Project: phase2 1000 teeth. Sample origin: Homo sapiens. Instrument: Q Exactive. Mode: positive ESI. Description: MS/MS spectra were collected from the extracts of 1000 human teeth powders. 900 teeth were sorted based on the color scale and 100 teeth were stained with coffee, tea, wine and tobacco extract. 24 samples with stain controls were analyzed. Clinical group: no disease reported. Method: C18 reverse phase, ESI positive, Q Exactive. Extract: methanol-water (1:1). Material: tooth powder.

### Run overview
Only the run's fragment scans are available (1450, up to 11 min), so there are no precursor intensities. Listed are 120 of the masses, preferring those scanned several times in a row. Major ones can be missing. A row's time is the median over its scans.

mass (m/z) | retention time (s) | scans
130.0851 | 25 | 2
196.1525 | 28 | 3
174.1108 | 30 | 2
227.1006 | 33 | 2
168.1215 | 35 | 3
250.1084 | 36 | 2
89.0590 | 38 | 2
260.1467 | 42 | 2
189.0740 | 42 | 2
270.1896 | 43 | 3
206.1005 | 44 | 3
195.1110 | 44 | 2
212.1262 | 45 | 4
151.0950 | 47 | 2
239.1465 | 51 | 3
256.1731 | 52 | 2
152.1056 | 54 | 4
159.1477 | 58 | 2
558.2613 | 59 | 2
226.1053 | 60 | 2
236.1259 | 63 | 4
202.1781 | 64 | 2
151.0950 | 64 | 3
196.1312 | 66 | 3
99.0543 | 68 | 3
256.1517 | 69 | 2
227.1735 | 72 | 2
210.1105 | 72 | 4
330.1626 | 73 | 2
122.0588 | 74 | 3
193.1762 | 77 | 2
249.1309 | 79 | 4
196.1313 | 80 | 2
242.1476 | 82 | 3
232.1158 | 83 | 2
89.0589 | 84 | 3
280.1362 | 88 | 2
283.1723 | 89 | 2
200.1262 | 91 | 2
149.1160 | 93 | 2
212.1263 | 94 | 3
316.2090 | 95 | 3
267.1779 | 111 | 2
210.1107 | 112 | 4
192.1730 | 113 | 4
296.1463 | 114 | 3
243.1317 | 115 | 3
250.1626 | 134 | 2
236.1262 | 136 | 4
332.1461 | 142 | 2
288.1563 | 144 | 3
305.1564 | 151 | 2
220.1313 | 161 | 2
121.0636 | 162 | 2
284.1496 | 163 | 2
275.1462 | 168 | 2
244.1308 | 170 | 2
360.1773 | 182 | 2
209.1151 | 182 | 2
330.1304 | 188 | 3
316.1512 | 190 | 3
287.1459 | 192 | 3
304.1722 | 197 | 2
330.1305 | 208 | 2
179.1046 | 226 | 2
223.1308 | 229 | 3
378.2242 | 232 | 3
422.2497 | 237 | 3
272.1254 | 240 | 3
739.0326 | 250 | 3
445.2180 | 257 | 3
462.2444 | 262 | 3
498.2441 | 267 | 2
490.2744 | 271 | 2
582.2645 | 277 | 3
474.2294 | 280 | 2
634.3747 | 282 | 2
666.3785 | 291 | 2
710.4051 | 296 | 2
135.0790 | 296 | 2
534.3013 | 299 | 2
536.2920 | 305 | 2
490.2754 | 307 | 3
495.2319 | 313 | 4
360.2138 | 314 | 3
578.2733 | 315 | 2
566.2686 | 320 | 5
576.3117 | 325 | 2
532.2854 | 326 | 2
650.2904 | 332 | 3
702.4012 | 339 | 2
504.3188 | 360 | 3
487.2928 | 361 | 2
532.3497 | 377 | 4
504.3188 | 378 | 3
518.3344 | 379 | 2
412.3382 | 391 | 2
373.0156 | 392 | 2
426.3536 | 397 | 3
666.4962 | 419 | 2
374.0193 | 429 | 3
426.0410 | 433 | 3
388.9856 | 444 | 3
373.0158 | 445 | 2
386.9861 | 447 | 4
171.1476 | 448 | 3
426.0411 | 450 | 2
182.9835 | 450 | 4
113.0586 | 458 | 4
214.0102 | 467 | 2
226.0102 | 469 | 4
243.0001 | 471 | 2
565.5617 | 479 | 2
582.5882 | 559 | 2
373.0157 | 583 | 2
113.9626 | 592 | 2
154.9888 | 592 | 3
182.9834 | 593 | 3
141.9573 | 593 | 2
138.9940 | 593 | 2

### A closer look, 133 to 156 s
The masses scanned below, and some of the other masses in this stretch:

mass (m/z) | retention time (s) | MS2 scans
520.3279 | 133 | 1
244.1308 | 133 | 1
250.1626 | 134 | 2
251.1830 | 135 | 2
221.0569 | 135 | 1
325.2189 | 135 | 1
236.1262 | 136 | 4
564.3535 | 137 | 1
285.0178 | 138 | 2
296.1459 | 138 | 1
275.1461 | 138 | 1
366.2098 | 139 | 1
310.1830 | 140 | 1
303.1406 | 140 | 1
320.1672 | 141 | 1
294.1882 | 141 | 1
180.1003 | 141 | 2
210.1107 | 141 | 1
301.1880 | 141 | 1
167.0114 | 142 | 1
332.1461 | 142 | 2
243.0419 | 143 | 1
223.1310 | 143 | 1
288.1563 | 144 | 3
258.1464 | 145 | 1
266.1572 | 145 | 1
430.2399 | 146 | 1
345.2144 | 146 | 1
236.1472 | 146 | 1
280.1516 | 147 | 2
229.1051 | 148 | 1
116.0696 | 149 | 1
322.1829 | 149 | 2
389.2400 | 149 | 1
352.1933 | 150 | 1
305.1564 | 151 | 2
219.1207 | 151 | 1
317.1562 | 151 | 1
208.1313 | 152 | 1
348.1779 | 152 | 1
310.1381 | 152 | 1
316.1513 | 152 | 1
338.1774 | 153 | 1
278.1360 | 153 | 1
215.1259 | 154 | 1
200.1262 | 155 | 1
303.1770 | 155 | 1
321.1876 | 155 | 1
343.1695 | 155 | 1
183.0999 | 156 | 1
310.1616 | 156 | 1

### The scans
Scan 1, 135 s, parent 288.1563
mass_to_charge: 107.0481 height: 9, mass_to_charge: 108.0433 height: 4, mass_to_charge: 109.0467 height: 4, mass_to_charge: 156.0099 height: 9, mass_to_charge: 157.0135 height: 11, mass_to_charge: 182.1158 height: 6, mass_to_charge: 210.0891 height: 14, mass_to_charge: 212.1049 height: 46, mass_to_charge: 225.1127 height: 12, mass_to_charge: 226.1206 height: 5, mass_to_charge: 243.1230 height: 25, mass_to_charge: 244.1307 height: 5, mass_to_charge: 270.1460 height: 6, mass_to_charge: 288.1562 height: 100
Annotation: Ion C17H22NO3+, likely [M+H]+ of C17H21NO3; structure open. Estimated probability 0.95.
Peak formulas, by exact mass: 288.1562 = C17H22NO3+ precursor; 270.1460 = C17H20NO2+ loss of H2O; 244.1307 = C15H18NO2+ loss of C2H4O; 243.1230 = C15H17NO2+•; 226.1206 = C15H16NO+ loss of C2H6O2; 225.1127 = C15H15NO+•; 212.1049 = C14H14NO+ loss of C3H8O2; 210.0891 = C14H12NO+; 182.1158 = C10H16NO2+; 108.0433 = C6H6NO+; 107.0481 = C7H7O+

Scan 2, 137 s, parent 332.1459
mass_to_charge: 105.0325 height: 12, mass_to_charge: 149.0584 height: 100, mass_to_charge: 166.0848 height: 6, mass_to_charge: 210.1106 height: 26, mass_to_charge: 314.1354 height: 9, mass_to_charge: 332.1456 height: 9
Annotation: Ion C18H22NO5+, likely [M+H]+ of C18H21NO5; structure open. Estimated probability 0.96.
Peak formulas, by exact mass: 332.1456 = C18H22NO5+ precursor; 314.1354 = C18H20NO4+ loss of H2O; 210.1106 = C11H16NO3+; 166.0848 = C9H12NO2+; 149.0584 = C9H9O2+; 105.0325 = C7H5O+

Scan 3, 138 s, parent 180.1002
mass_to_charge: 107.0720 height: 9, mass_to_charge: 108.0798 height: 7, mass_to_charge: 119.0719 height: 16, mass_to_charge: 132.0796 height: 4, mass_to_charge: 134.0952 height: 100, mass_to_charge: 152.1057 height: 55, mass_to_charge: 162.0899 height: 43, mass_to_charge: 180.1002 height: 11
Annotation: Ion C10H14NO2+, likely [M+H]+ of C10H13NO2; structure open. Estimated probability 0.99.
Peak formulas, by exact mass: 180.1002 = C10H14NO2+ precursor; 162.0899 = C10H12NO+ loss of H2O; 152.1057 = C9H14NO+ loss of CO; 134.0952 = C9H12N+ loss of CH2O2; 132.0796 = C9H10N+ loss of CH4O2; 119.0719 = C8H9N+•; 108.0798 = C7H10N+ loss of C3H4O2

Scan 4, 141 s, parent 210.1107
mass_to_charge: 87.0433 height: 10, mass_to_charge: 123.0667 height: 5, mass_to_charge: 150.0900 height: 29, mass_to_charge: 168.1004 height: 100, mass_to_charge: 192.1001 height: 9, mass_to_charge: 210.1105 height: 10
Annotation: Ion C11H16NO3+, likely [M+H]+ of C11H15NO3; structure open. Estimated probability 0.88.
Peak formulas, by exact mass: 210.1105 = C11H16NO3+ precursor; 192.1001 = C11H14NO2+ loss of H2O; 168.1004 = C9H14NO2+ loss of C2H2O; 150.0900 = C9H12NO+ loss of C2H4O2; 87.0433 = C4H7O2+

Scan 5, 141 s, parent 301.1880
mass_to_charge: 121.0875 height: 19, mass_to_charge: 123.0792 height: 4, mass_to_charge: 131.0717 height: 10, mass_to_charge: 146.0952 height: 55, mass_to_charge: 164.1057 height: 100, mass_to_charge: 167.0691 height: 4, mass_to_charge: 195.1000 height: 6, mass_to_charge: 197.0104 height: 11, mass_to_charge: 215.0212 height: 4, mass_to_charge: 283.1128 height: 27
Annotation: Best ion formula, uncertain: C18H25N2O2+. Estimated probability 0.69.
Peak formulas, by exact mass: 164.1057 = C10H14NO+; 146.0952 = C10H12N+; 131.0717 = C9H9N+•; 121.0875 = C8H11N+•

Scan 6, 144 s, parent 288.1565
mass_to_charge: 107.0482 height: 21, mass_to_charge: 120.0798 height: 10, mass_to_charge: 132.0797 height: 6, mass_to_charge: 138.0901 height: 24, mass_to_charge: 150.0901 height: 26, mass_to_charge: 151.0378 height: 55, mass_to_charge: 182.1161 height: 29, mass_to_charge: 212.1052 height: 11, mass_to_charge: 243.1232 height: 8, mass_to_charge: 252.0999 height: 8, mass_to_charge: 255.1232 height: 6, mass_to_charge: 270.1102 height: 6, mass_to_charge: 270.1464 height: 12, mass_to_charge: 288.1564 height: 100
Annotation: Ion C17H22NO3+, likely [M+H]+ of C17H21NO3; structure open. Estimated probability 0.99.
Peak formulas, by exact mass: 288.1564 = C17H22NO3+ precursor; 270.1464 = C17H20NO2+ loss of H2O; 255.1232 = C16H17NO2+•; 243.1232 = C15H17NO2+•; 212.1052 = C14H14NO+ loss of C3H8O2; 182.1161 = C10H16NO2+; 151.0378 = C8H7O3+; 150.0901 = C9H12NO+; 138.0901 = C8H12NO+; 132.0797 = C9H10N+; 120.0798 = C8H10N+; 107.0482 = C7H7O+

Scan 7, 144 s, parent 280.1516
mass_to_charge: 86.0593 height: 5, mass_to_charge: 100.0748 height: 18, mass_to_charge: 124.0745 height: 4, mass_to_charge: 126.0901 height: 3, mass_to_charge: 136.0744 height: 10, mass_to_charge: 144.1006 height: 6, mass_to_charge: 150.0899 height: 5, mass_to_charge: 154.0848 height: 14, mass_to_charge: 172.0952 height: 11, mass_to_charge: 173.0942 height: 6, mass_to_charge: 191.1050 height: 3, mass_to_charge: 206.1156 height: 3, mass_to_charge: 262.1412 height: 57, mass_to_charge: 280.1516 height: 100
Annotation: Ion formula C15H22NO4+; adduct and structure open. Estimated probability 0.99.
Peak formulas, by exact mass: 280.1516 = C15H22NO4+ precursor; 262.1412 = C15H20NO3+ loss of H2O; 206.1156 = C12H16NO2+ loss of C3H6O2; 191.1050 = C12H15O2+ loss of C3H7NO2; 173.0942 = C12H13O+; 172.0952 = C8H14NO3+; 154.0848 = C8H12NO2+; 150.0899 = C9H12NO+; 144.1006 = C7H14NO2+; 136.0744 = C8H10NO+; 126.0901 = C7H12NO+; 124.0745 = C7H10NO+; 100.0748 = C5H10NO+; 86.0593 = C4H8NO+

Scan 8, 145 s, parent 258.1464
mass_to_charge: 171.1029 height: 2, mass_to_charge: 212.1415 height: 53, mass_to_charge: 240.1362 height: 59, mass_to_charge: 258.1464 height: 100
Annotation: Ion C16H20NO2+, likely [M+H]+ of C16H19NO2; structure open. Estimated probability 0.92.
Peak formulas, by exact mass: 258.1464 = C16H20NO2+ precursor; 240.1362 = C16H18NO+ loss of H2O; 212.1415 = C15H18N+ loss of CH2O2

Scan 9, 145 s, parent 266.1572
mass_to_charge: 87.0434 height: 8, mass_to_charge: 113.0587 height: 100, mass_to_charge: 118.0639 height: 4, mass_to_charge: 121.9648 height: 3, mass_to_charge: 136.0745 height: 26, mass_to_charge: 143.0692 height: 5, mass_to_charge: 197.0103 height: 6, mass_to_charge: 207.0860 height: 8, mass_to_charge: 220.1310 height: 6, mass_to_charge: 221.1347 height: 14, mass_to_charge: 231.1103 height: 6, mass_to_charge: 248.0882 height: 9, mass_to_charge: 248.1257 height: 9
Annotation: Best ion formula, uncertain: C11H24NO6+. Estimated probability 0.54.
Peak formulas, by exact mass: 143.0692 = C7H11O3+; 136.0745 = C8H10NO+; 118.0639 = C8H8N+; 113.0587 = C6H9O2+; 87.0434 = C4H7O2+

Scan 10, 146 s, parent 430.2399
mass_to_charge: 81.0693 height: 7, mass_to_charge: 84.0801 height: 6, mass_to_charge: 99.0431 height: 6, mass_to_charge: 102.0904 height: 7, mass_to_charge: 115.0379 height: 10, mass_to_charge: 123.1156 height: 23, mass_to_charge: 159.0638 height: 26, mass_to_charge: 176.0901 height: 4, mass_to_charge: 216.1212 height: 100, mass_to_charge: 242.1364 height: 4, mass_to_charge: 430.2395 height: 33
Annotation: Likely COC(=O)CCC(=O)OCCN1C(C)(C)CC(OC(=O)CCC(=O)OC)CC1(C)C (C21H35NO8, [M+H]+). Estimated probability 0.78.
Peak formulas, by exact mass: 430.2395 = C21H36NO8+ precursor; 242.1364 = C12H20NO4+; 216.1212 = C10H18NO4+; 159.0638 = C7H11O4+ (*CCOC(=O)CCC(=O)OC); 123.1156 = C9H15+; 115.0379 = C5H7O3+ (*C(=O)CCC(=O)OC); 102.0904 = C5H12NO+; 99.0431 = C5H7O2+; 84.0801 = C5H10N+ tetrahydropyridinium (piperidine type); 81.0693 = C6H9+
Possible structures for C21H35NO8 [M+H]+ (probability): 78% COC(=O)CCC(=O)OCCN1C(C)(C)CC(OC(=O)CCC(=O)OC)CC1(C)C; 22% something else

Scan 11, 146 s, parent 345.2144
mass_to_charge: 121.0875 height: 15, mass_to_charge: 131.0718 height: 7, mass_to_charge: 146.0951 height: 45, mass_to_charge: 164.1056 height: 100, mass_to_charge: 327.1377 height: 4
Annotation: Best ion formula, uncertain: C20H29N2O3+. Estimated probability 0.61.
Peak formulas, by exact mass: 164.1056 = C10H14NO+; 146.0951 = C10H12N+; 121.0875 = C8H11N+•

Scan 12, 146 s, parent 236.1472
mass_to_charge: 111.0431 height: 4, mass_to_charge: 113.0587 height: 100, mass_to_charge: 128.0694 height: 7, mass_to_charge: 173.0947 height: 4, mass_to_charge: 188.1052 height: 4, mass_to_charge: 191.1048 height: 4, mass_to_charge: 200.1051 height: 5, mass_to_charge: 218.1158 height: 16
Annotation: Best ion formula, uncertain: C10H22NO5+. Estimated probability 0.68.
Peak formulas, by exact mass: 128.0694 = C6H10NO2+; 113.0587 = C6H9O2+
Possible structures for C10H18O5 [M+NH4]+ (probability): 11% 2-[2-(2-hydroxyethoxy)ethoxy]ethyl 2-methylprop-2-enoate, C=C(C)C(=O)OCCOCCOCCO; 89% something else

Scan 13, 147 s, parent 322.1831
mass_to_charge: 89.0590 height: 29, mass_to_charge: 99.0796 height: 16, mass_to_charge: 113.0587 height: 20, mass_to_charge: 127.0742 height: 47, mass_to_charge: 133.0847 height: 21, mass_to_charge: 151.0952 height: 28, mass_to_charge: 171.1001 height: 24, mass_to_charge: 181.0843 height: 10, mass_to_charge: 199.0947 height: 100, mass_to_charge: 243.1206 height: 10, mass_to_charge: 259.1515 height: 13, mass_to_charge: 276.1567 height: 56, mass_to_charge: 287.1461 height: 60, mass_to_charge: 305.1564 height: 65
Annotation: Ion C14H28NO7+, likely [M+NH4]+ of C14H24O7; structure open. Estimated probability 0.79.
Peak formulas, by exact mass: 305.1564 = C14H25O7+ loss of NH3; 287.1461 = C14H23O6+ loss of H2O + NH3; 259.1515 = C13H23O5+ loss of CH5NO2; 243.1206 = C12H19O5+; 171.1001 = C9H15O3+; 151.0952 = C6H15O4+; 133.0847 = C6H13O3+; 127.0742 = C7H11O2+; 113.0587 = C6H9O2+; 99.0796 = C6H11O+; 89.0590 = C4H9O2+

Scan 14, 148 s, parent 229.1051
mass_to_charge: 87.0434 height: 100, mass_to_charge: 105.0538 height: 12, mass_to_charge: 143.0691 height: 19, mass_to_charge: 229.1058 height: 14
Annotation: Ion C11H17O5+, likely [M+H]+ of C11H16O5; structure open. A better scan would help confirm this. Estimated probability 0.70.
Peak formulas, by exact mass: 229.1058 = C11H17O5+ precursor; 143.0691 = C7H11O3+ loss of C4H6O2; 105.0538 = C4H9O3+; 87.0434 = C4H7O2+

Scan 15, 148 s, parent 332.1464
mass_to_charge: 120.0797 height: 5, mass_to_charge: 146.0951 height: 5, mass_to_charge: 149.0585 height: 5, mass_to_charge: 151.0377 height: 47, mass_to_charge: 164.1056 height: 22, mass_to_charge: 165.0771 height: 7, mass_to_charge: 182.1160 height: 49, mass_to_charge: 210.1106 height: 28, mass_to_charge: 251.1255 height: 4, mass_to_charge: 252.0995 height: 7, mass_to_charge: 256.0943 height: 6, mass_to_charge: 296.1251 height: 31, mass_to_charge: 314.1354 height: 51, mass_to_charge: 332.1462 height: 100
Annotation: Ion C18H22NO5+, likely [M+H]+ of C18H21NO5; structure open. Estimated probability 0.99.
Peak formulas, by exact mass: 332.1462 = C18H22NO5+ precursor; 314.1354 = C18H20NO4+ loss of H2O; 296.1251 = C18H18NO3+ loss of 2 H2O; 256.0943 = C15H14NO3+ loss of C3H8O2; 252.0995 = C16H14NO2+; 251.1255 = C14H19O4+ loss of C4H3NO; 210.1106 = C11H16NO3+; 182.1160 = C10H16NO2+; 165.0771 = C9H11NO2+•; 164.1056 = C10H14NO+; 151.0377 = C8H7O3+; 149.0585 = C9H9O2+; 146.0951 = C10H12N+; 120.0797 = C8H10N+
Possible structures for C18H21NO5 [M+H]+ (probability): 12% O=C(O)c1ccc(C(O)c2ccc(N(CCO)CCO)cc2)cc1 (in silico); 88% something else

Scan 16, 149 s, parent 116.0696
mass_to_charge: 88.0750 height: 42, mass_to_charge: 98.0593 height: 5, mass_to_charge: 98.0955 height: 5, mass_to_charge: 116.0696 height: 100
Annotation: Ion C5H10NO2+, likely [M+H]+ of C5H9NO2; structure open. Estimated probability 0.86.
Peak formulas, by exact mass: 116.0696 = C5H10NO2+ precursor; 98.0593 = C5H8NO+ loss of H2O; 88.0750 = C4H10NO+ loss of CO

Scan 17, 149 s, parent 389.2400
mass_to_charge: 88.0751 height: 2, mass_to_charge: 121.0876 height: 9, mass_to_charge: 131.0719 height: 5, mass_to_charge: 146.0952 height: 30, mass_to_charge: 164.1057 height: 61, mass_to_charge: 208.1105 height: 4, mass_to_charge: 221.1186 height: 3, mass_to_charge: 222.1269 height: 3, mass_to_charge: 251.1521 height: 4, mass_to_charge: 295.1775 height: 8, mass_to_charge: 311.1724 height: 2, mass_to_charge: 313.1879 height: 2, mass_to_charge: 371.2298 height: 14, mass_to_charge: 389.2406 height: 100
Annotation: Best ion formula, uncertain: C22H33N2O4+. Estimated probability 0.87.
Peak formulas, by exact mass: 389.2406 = C22H33N2O4+ precursor; 371.2298 = C22H31N2O3+ loss of H2O; 295.1775 = C19H23N2O+; 208.1105 = C15H14N+; 164.1057 = C10H14NO+; 146.0952 = C10H12N+; 121.0876 = C8H11N+•

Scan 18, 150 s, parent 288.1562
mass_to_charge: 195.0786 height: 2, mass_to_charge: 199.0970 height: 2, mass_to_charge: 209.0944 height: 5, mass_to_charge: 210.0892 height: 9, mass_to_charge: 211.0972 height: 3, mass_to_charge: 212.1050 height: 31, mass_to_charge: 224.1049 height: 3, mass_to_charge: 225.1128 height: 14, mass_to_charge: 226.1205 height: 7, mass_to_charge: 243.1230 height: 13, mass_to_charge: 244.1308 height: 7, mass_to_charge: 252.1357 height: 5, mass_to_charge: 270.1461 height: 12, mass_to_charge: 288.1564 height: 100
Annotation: Ion C17H22NO3+, likely [M+H]+ of C17H21NO3; structure open. Estimated probability 0.99.
Peak formulas, by exact mass: 288.1564 = C17H22NO3+ precursor; 270.1461 = C17H20NO2+ loss of H2O; 252.1357 = C17H18NO+ loss of 2 H2O; 244.1308 = C15H18NO2+ loss of C2H4O; 243.1230 = C15H17NO2+•; 226.1205 = C15H16NO+ loss of C2H6O2; 225.1128 = C15H15NO+•; 224.1049 = C15H14NO+; 212.1050 = C14H14NO+ loss of C3H8O2; 210.0892 = C14H12NO+; 209.0944 = C15H13O+; 195.0786 = C14H11O+

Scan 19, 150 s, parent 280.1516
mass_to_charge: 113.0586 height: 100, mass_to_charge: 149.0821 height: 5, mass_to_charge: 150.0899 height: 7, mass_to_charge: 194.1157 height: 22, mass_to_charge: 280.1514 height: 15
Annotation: Ion formula C15H22NO4+; adduct and structure open. Estimated probability 1.00.
Peak formulas, by exact mass: 280.1514 = C15H22NO4+ precursor; 194.1157 = C11H16NO2+ loss of C4H6O2; 150.0899 = C9H12NO+; 113.0586 = C6H9O2+

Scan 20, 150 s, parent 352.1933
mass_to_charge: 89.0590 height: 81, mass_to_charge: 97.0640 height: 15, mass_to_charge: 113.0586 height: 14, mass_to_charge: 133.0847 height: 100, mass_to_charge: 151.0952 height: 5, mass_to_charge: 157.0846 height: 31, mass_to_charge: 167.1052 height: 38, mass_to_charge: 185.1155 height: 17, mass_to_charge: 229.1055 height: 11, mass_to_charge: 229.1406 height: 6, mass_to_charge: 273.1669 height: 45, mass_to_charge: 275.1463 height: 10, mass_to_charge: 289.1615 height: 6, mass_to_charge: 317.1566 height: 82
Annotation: Best ion formula, uncertain: C15H30NO8+. Estimated probability 0.65.
Peak formulas, by exact mass: 317.1566 = C15H25O7+ loss of H2O + NH3; 289.1615 = C14H25O6+ loss of CH5NO2; 275.1463 = C13H23O6+ loss of C2H7NO2; 273.1669 = C14H25O5+ loss of CH5NO3; 229.1406 = C12H21O4+; 185.1155 = C10H17O3+; 167.1052 = C10H15O2+; 157.0846 = C8H13O3+; 151.0952 = C6H15O4+; 133.0847 = C6H13O3+; 113.0586 = C6H9O2+; 97.0640 = C6H9O+; 89.0590 = C4H9O2+

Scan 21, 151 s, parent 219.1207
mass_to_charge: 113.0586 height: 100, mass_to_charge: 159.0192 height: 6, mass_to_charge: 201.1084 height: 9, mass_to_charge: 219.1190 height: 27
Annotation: Ion C10H19O5+, likely [M+H]+ of C10H18O5; structure open. Estimated probability 0.74.
Peak formulas, by exact mass: 219.1190 = C10H19O5+ precursor; 113.0586 = C6H9O2+
Possible structures for C10H18O5 [M+H]+ (probability): 18% 2-[2-(2-hydroxyethoxy)ethoxy]ethyl 2-methylprop-2-enoate, C=C(C)C(=O)OCCOCCOCCO; 82% something else

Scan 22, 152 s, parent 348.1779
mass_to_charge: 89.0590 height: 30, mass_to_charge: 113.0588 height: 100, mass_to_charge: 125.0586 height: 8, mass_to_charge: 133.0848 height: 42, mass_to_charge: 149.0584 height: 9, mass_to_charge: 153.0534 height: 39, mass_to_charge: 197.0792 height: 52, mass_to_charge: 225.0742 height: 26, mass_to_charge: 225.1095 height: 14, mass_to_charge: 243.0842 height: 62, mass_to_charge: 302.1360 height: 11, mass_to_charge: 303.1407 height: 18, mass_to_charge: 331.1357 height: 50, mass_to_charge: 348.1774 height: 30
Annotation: Best ion formula, uncertain: C19H26NO5+. Estimated probability 0.57.
Peak formulas, by exact mass: 348.1774 = C19H26NO5+ precursor; 302.1360 = C17H20NO4+ loss of C2H6O; 225.1095 = C12H17O4+; 225.0742 = C11H13O5+; 197.0792 = C10H13O4+; 153.0534 = C8H9O3+; 149.0584 = C9H9O2+; 125.0586 = C7H9O2+; 113.0588 = C6H9O2+

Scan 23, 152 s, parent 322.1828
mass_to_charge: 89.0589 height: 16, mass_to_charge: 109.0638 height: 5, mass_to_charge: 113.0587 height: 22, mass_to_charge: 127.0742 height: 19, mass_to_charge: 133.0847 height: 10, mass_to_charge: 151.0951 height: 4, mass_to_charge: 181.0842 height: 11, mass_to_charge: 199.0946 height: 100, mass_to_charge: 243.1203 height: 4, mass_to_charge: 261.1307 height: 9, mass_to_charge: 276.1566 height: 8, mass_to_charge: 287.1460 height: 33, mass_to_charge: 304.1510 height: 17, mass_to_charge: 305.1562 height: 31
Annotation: Ion C14H28NO7+, likely [M+NH4]+ of C14H24O7; structure open.

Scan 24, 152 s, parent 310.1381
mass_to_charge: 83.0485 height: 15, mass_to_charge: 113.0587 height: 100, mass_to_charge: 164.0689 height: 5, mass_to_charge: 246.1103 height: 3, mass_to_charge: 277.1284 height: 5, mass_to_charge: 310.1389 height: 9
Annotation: Ion C17H21NNaO3+, likely [M+Na]+ of C17H21NO3; structure open. This ion alone may not settle the call. Estimated probability 0.73.
Peak formulas, by exact mass: 310.1389 = C17H21NNaO3+ precursor; 164.0689 = C9H10NO2+; 113.0587 = C6H9O2+; 83.0485 = C5H7O+

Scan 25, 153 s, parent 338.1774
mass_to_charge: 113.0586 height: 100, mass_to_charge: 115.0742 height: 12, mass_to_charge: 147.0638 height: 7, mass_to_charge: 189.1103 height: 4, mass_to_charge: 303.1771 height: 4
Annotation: Ion C14H28NO8+, likely [M+NH4]+ of C14H24O8; structure open. Estimated probability 0.94. Class: Carboxylic acids and derivatives.
Peak formulas, by exact mass: 147.0638 = C6H11O4+; 115.0742 = C6H11O2+; 113.0586 = C6H9O2+

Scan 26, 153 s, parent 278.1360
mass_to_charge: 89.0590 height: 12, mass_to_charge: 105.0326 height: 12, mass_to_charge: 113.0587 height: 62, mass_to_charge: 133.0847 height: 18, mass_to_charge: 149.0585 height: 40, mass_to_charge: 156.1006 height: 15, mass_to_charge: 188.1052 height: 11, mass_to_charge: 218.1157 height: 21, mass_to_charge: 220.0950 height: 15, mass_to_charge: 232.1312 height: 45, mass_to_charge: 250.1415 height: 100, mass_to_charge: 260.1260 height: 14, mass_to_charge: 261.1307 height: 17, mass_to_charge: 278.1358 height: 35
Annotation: Ion C15H20NO4+, likely [M+H]+ of C15H19NO4; structure open. Estimated probability 0.91.
Peak formulas, by exact mass: 278.1358 = C15H20NO4+ precursor; 260.1260 = C15H18NO3+ loss of H2O; 250.1415 = C14H20NO3+ loss of CO; 232.1312 = C14H18NO2+ loss of CH2O2; 220.0950 = C12H14NO3+ loss of C3H6O; 218.1157 = C13H16NO2+ loss of C2H4O2; 188.1052 = C12H14NO+ loss of C3H6O3; 156.1006 = C8H14NO2+; 149.0585 = C9H9O2+; 113.0587 = C6H9O2+; 105.0326 = C7H5O+

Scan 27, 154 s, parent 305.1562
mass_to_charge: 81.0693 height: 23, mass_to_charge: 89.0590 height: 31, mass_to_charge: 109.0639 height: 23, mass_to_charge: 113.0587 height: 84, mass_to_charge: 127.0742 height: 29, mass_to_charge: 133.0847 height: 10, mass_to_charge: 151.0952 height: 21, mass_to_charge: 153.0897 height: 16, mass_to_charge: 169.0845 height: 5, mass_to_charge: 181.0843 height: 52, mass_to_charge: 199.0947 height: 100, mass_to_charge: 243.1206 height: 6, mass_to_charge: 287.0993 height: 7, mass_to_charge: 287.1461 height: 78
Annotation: Elutes with scan 13, and together they fit one molecule, C14H24O7, as [M+NH4]+ there and [M+H]+ here. That would make the ion C14H25O7+.
Peak formulas, by exact mass: 287.1461 = C14H23O6+ loss of H2O; 243.1206 = C12H19O5+ loss of C2H6O2; 199.0947 = C10H15O4+; 169.0845 = C9H13O3+; 153.0897 = C9H13O2+; 151.0952 = C6H15O4+; 133.0847 = C6H13O3+; 127.0742 = C7H11O2+; 113.0587 = C6H9O2+; 109.0639 = C7H9O+; 89.0590 = C4H9O2+; 81.0693 = C6H9+

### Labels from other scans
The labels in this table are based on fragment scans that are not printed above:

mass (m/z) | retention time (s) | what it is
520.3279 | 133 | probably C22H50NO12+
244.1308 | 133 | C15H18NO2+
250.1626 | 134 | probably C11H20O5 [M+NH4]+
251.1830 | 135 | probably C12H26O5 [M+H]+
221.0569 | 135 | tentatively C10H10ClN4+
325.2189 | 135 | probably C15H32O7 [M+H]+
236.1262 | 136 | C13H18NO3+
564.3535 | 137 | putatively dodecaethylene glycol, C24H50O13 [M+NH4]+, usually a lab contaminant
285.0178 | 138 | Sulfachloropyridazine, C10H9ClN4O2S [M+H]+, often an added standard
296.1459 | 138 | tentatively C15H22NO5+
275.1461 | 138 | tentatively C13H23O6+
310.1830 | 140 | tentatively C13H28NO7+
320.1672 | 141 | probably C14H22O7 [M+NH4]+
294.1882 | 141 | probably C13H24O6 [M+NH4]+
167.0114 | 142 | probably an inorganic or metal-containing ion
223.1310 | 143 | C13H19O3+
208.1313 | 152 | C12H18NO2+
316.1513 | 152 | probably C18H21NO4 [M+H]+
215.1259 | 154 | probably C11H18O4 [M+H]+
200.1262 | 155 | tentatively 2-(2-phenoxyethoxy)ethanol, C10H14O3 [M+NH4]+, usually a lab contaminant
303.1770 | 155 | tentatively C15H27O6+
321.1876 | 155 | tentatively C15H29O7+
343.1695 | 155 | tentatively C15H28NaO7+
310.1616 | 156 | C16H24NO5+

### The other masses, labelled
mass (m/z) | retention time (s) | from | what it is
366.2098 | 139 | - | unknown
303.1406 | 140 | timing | probably [M+H]+ of the molecule that gives 320.1672 (C14H22O7)
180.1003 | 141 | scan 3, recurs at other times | probably C10H13NO2 [M+H]+ (perhaps background, or a peak's tail)
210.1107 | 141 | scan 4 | probably C11H15NO3 [M+H]+
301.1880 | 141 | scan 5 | tentatively C18H25N2O2+
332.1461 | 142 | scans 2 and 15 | probably C18H21NO5 [M+H]+
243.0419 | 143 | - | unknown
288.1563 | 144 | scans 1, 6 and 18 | probably C17H21NO3 [M+H]+
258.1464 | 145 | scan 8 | probably C16H19NO2 [M+H]+
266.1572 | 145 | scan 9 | tentatively C11H24NO6+
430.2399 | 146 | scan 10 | likely COC(=O)CCC(=O)OCCN1C(C)(C)CC(OC(=O)CCC(=O)OC)CC1(C)C, C21H35NO8 [M+H]+, usually a lab contaminant
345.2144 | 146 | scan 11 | tentatively C20H29N2O3+
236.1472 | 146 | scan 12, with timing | probably [M+NH4]+ of the molecule that gives 219.1207 (C10H18O5)
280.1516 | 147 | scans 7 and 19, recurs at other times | C15H22NO4+ (perhaps background, or a peak's tail)
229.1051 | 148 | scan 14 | probably C11H16O5 [M+H]+
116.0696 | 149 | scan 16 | probably C5H9NO2 [M+H]+
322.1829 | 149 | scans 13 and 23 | probably C14H24O7 [M+NH4]+
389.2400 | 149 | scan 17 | tentatively C22H33N2O4+
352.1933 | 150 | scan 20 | tentatively C15H30NO8+
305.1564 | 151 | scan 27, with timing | probably [M+H]+ of the molecule that gives 322.1829 (C14H24O7)
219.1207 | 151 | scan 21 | probably C10H18O5 [M+H]+
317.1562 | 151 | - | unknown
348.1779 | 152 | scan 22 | tentatively C19H26NO5+
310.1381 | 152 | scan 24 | probably C17H21NO3 [M+Na]+
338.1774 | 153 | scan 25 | probably C14H24O8 [M+NH4]+
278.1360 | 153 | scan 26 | probably C15H19NO4 [M+H]+
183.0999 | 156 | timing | probably [M+H]+ of the molecule that gives 200.1262 (tentatively 2-(2-phenoxyethoxy)ethanol), usually a lab contaminant

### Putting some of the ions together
- At 141 s, 2 masses probably come from one molecule, C14H22O7: 320.1672 [M+NH4]+ and 303.1406 [M+H]+.
- At 149 s, 2 masses probably come from one molecule, C14H24O7: 322.1829 [M+NH4]+ and 305.1564 [M+H]+.
- At 151 s, 2 masses probably come from one molecule, C10H18O5: 219.1207 [M+H]+ and 236.1472 [M+NH4]+.
- At 155 s, 2 masses probably come from one molecule, tentatively 2-(2-phenoxyethoxy)ethanol (C10H14O3), usually a lab contaminant: 200.1262 [M+NH4]+ and 183.0999 [M+H]+.